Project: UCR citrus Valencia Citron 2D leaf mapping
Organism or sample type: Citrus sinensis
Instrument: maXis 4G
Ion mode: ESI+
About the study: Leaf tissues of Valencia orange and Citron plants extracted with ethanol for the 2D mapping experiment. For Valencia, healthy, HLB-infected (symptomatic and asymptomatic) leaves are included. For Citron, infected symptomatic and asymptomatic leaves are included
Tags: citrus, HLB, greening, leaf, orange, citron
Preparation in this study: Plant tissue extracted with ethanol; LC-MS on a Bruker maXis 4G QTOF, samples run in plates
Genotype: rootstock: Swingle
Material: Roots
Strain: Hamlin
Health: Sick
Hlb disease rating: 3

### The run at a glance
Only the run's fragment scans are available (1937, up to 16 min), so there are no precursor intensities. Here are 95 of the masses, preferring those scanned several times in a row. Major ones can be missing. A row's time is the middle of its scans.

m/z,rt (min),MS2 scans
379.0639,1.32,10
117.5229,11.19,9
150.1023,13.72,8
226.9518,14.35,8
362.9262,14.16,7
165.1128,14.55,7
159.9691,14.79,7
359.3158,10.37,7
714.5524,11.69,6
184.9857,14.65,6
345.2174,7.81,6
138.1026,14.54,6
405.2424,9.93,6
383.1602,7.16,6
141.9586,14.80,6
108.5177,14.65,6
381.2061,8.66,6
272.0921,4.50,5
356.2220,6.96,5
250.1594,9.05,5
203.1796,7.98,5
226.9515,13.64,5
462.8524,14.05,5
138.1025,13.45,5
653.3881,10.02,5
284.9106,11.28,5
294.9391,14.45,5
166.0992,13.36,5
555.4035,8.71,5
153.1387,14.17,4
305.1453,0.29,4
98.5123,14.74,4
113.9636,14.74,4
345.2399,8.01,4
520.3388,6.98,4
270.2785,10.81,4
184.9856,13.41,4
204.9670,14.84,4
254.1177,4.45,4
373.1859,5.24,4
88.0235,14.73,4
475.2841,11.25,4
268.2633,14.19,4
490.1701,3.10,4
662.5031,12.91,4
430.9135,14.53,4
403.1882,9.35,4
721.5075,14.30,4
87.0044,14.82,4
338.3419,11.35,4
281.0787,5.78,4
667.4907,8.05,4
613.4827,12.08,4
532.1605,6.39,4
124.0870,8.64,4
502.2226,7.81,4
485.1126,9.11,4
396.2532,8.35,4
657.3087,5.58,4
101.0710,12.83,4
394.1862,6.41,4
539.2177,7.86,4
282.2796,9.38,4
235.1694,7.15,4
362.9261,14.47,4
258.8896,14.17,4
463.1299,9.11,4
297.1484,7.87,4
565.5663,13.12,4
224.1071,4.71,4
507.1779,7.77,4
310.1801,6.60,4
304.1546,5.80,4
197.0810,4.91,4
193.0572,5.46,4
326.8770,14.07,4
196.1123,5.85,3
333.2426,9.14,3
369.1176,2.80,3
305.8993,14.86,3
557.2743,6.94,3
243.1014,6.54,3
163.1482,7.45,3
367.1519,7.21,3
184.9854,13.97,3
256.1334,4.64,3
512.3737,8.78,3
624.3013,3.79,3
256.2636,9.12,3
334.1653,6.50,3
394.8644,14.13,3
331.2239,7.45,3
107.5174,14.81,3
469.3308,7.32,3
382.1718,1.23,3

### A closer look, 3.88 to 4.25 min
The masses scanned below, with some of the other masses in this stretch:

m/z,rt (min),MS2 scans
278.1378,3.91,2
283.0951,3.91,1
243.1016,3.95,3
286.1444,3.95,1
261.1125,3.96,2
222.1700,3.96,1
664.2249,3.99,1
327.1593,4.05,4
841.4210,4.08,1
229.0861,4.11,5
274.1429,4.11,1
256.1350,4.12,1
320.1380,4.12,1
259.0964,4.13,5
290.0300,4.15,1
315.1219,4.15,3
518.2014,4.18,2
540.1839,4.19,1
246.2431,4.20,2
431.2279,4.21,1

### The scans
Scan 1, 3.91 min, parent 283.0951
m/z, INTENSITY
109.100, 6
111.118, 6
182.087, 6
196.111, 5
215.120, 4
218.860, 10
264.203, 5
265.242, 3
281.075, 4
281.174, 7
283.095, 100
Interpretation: Composition C15H16NaO4+; not identified further. Another ion of the same compound would help confirm this.

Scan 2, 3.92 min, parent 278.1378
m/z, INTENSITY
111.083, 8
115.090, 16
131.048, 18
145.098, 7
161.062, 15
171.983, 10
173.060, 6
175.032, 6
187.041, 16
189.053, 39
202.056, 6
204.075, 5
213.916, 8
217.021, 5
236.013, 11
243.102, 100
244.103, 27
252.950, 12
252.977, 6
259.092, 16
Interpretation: Tentatively Auraptenol, C=C(C)C(O)Cc1c(OC)ccc2ccc(=O)oc12 (C15H16O4, [M+NH4]+). Estimated probability 0.54.
Chance of each structure for C15H16O4 [M+NH4]+:
- Auraptenol, C=C(C)C(O)Cc1c(OC)ccc2ccc(=O)oc12 0.54
- other 0.46
Peak formulas, by exact mass:
- 243.102 C15H15O3+
- 189.053 C11H9O3+
- 173.060 C11H9O2+
- 131.048 C9H7O+

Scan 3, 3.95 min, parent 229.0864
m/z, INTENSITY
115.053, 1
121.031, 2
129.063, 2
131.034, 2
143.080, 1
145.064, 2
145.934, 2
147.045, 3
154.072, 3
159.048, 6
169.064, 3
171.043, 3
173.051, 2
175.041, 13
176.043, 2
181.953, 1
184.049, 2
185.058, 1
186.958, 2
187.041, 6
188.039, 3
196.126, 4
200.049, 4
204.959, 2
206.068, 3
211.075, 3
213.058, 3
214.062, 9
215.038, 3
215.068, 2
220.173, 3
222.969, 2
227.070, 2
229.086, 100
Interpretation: Ion C14H13O3+, likely [M+H]+ of C14H12O3; structure open.

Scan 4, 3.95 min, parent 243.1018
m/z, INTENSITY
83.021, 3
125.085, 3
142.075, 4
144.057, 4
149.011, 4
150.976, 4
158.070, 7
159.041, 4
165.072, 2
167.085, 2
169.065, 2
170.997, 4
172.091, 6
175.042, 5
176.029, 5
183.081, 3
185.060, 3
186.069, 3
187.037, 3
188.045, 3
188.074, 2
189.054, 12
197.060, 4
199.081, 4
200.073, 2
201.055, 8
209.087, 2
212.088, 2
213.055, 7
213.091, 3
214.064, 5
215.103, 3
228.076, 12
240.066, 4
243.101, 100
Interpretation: Elutes with scan 2, and together they fit one molecule, C15H16O4, as [M+NH4]+ there and [M+H-H2O]+ here. So this ion is probably C15H15O3+.

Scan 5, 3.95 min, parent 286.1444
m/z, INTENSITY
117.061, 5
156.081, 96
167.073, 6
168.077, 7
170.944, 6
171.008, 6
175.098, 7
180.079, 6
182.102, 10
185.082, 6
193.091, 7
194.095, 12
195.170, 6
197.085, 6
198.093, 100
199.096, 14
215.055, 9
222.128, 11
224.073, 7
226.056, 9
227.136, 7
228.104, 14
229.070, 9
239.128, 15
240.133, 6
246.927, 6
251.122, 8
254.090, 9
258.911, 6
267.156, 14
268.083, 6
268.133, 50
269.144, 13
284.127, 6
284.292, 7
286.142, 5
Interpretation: Ion C17H20NO3+, likely [M+H]+ of C17H19NO3; structure open.

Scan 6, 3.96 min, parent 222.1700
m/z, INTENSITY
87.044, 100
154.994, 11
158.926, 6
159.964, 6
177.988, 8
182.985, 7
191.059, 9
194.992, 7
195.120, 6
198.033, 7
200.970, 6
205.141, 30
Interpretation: Tentative composition C10H24NO4+. Estimated probability 0.81.
Peak formulas, by exact mass:
- 205.141 C10H21O4+
- 87.044 C4H7O2+

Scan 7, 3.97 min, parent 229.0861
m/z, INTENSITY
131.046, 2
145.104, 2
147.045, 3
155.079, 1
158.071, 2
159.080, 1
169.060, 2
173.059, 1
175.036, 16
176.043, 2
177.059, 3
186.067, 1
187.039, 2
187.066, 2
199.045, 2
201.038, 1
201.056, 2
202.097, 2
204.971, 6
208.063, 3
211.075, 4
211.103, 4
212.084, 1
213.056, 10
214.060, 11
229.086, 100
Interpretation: Composition C14H13O3+; not identified further.

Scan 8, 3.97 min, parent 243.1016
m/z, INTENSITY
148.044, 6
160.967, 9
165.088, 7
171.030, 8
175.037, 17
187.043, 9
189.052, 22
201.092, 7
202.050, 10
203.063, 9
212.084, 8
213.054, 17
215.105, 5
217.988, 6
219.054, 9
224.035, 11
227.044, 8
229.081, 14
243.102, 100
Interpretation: Comes out with scan 2, and the two masses fit one molecule, C15H16O4, as [M+NH4]+ there and [M+H-H2O]+ here. So this ion is probably C15H15O3+.

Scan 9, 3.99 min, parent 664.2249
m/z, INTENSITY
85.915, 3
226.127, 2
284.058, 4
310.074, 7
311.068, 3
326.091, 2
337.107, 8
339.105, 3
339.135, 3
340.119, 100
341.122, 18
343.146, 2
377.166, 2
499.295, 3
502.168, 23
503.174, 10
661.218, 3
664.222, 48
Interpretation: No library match. Ranked ion formulas (unconfirmed): C31H38NO15+ 0.38. Mass differences fit C6H10O5 to 502.168, C12H20O10 to 340.119.

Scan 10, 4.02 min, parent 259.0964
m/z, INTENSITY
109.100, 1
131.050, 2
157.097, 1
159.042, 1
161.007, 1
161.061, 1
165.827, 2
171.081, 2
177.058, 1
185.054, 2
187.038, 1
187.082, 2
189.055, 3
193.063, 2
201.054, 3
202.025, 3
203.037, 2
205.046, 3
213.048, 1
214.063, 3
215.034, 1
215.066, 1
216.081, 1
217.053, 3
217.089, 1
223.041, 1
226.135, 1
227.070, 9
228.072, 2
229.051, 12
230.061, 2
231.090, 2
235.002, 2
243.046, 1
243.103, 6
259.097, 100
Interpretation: Ion C15H15O4+, likely [M+H]+ of C15H14O4; structure open. Estimated probability 0.74.
Peak formulas, by exact mass:
- 259.097 C15H15O4+ (precursor)
- 229.051 C13H9O4+
- 227.070 C14H11O3+
- 215.034 C12H7O4+
- 201.054 C12H9O3+
- 193.063 C14H9O+
- 189.055 C11H9O3+
- 187.038 C11H7O3+
- 171.081 C12H11O+
- 161.061 C10H9O2+
- 131.050 C9H7O+

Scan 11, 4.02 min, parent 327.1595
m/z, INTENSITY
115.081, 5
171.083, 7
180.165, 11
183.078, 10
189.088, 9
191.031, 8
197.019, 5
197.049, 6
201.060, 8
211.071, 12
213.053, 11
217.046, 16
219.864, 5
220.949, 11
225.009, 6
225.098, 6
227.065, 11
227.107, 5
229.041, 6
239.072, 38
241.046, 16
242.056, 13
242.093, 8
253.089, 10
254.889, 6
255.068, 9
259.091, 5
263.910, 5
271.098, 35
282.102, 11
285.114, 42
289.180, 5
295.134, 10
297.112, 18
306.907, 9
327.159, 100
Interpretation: Tentative composition C20H23O4+.

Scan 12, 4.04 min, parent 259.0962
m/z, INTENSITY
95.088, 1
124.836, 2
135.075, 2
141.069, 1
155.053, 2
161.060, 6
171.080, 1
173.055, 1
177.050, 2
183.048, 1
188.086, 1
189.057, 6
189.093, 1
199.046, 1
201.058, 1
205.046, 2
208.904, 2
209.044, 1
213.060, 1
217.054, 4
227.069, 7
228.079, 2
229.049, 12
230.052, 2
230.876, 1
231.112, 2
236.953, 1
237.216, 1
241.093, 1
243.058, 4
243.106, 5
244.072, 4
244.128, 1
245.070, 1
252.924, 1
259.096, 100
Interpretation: Ion C15H15O4+, likely [M+H]+ of C15H14O4; structure open.

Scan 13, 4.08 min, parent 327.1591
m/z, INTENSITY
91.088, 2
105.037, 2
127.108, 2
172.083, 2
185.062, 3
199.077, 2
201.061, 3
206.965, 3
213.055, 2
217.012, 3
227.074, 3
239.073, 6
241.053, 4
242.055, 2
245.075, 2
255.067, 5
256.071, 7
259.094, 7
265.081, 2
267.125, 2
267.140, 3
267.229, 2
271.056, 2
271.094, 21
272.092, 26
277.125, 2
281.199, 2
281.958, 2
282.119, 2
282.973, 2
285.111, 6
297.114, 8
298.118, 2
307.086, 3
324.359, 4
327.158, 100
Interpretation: Tentative composition C20H23O4+.

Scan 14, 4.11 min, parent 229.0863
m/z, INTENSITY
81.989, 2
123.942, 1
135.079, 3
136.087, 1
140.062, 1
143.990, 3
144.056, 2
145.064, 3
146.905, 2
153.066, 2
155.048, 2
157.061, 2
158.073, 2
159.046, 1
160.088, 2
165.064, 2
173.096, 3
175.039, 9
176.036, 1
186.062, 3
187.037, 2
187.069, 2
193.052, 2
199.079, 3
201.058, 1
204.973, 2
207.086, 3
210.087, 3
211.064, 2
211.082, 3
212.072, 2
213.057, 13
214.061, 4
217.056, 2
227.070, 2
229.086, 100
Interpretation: Tentative composition C14H13O3+.

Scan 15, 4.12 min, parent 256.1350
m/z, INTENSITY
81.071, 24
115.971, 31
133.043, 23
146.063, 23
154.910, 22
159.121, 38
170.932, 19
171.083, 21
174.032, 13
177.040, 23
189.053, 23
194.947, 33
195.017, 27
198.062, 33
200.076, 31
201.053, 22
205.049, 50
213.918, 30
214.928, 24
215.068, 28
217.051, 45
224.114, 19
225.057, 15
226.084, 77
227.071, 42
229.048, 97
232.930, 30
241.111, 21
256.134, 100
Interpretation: Tentative composition C16H18NO2+. This scan alone may not settle the call. Some main peaks are unassigned, so the spectrum may be mixed.

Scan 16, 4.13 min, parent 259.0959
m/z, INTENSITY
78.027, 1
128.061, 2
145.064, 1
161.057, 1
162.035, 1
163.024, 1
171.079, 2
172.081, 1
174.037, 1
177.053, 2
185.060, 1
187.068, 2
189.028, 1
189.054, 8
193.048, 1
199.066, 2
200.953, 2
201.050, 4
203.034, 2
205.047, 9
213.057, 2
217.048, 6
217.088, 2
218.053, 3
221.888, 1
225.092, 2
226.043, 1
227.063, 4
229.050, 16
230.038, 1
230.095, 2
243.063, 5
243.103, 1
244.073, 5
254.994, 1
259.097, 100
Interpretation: Ion C15H15O4+, likely [M+H]+ of C15H14O4; structure open. Estimated probability 0.73.
Peak formulas, by exact mass:
- 259.097 C15H15O4+ (precursor)
- 229.050 C13H9O4+
- 217.048 C12H9O4+
- 203.034 C11H7O4+
- 193.048 C10H9O4+
- 189.054 C11H9O3+
- 185.060 C12H9O2+
- 177.053 C10H9O3+
- 145.064 C10H9O+

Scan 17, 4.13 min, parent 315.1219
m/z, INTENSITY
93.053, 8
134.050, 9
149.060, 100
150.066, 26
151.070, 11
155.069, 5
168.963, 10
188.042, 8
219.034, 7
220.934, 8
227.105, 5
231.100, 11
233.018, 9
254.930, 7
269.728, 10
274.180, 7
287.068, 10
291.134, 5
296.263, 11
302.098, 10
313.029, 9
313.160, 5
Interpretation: Tentative composition C18H19O5+. This scan alone may not settle the call. Estimated probability 0.71.
Peak formulas, by exact mass:
- 231.100 C14H15O3+
- 227.105 C15H15O2+
- 155.069 C8H11O3+
- 149.060 C9H9O2+

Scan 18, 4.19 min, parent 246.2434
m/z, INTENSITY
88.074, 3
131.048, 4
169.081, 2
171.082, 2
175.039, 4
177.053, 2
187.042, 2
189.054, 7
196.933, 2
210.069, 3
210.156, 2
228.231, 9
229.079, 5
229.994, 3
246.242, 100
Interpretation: Tentative composition C14H32NO2+.

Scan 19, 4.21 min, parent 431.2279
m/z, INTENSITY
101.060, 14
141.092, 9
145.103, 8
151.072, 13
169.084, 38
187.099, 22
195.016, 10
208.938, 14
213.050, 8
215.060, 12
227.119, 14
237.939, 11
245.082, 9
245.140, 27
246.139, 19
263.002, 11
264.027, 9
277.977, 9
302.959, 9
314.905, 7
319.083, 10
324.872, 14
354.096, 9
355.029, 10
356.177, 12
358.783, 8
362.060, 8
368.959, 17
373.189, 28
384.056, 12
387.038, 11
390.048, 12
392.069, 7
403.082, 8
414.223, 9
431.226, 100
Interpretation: Tentative composition C21H35O9+. This scan alone may not settle the call. Some main peaks are unassigned, so the spectrum may be mixed.

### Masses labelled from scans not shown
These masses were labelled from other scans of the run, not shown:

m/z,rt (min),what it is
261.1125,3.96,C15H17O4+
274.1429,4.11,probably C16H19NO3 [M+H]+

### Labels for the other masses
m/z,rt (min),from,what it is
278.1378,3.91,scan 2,"tentatively Auraptenol, C15H16O4 [M+NH4]+"
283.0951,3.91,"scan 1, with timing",probably [M+Na]+ of the molecule that gives 278.1378 (tentatively Auraptenol)
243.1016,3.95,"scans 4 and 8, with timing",probably [M+H-H2O]+ of the molecule that gives 278.1378 (tentatively Auraptenol)
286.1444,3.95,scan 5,probably C17H19NO3 [M+H]+
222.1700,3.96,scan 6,tentatively C10H24NO4+
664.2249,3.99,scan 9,unassigned
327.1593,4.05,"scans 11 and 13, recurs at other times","tentatively C20H23O4+ (perhaps background, or a peak's tail)"
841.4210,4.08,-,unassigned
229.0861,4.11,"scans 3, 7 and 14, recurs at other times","probably C14H12O3 [M+H]+ (perhaps background, or a peak's tail)"
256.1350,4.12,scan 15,tentatively C16H18NO2+ (the spectrum may be mixed)
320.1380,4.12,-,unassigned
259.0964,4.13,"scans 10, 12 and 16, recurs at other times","probably C15H14O4 [M+H]+ (perhaps background, or a peak's tail)"
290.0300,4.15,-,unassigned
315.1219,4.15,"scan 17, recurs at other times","tentatively C18H19O5+ (perhaps background, or a peak's tail)"
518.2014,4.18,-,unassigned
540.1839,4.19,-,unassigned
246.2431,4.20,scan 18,tentatively C14H32NO2+
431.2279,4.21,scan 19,tentatively C21H35O9+ (the spectrum may be mixed)

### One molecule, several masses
- At 3.91 min, 3 masses probably come from one molecule, tentatively Auraptenol (C15H16O4): 278.1378 [M+NH4]+, 283.0951 [M+Na]+ and 243.1016 [M+H-H2O]+.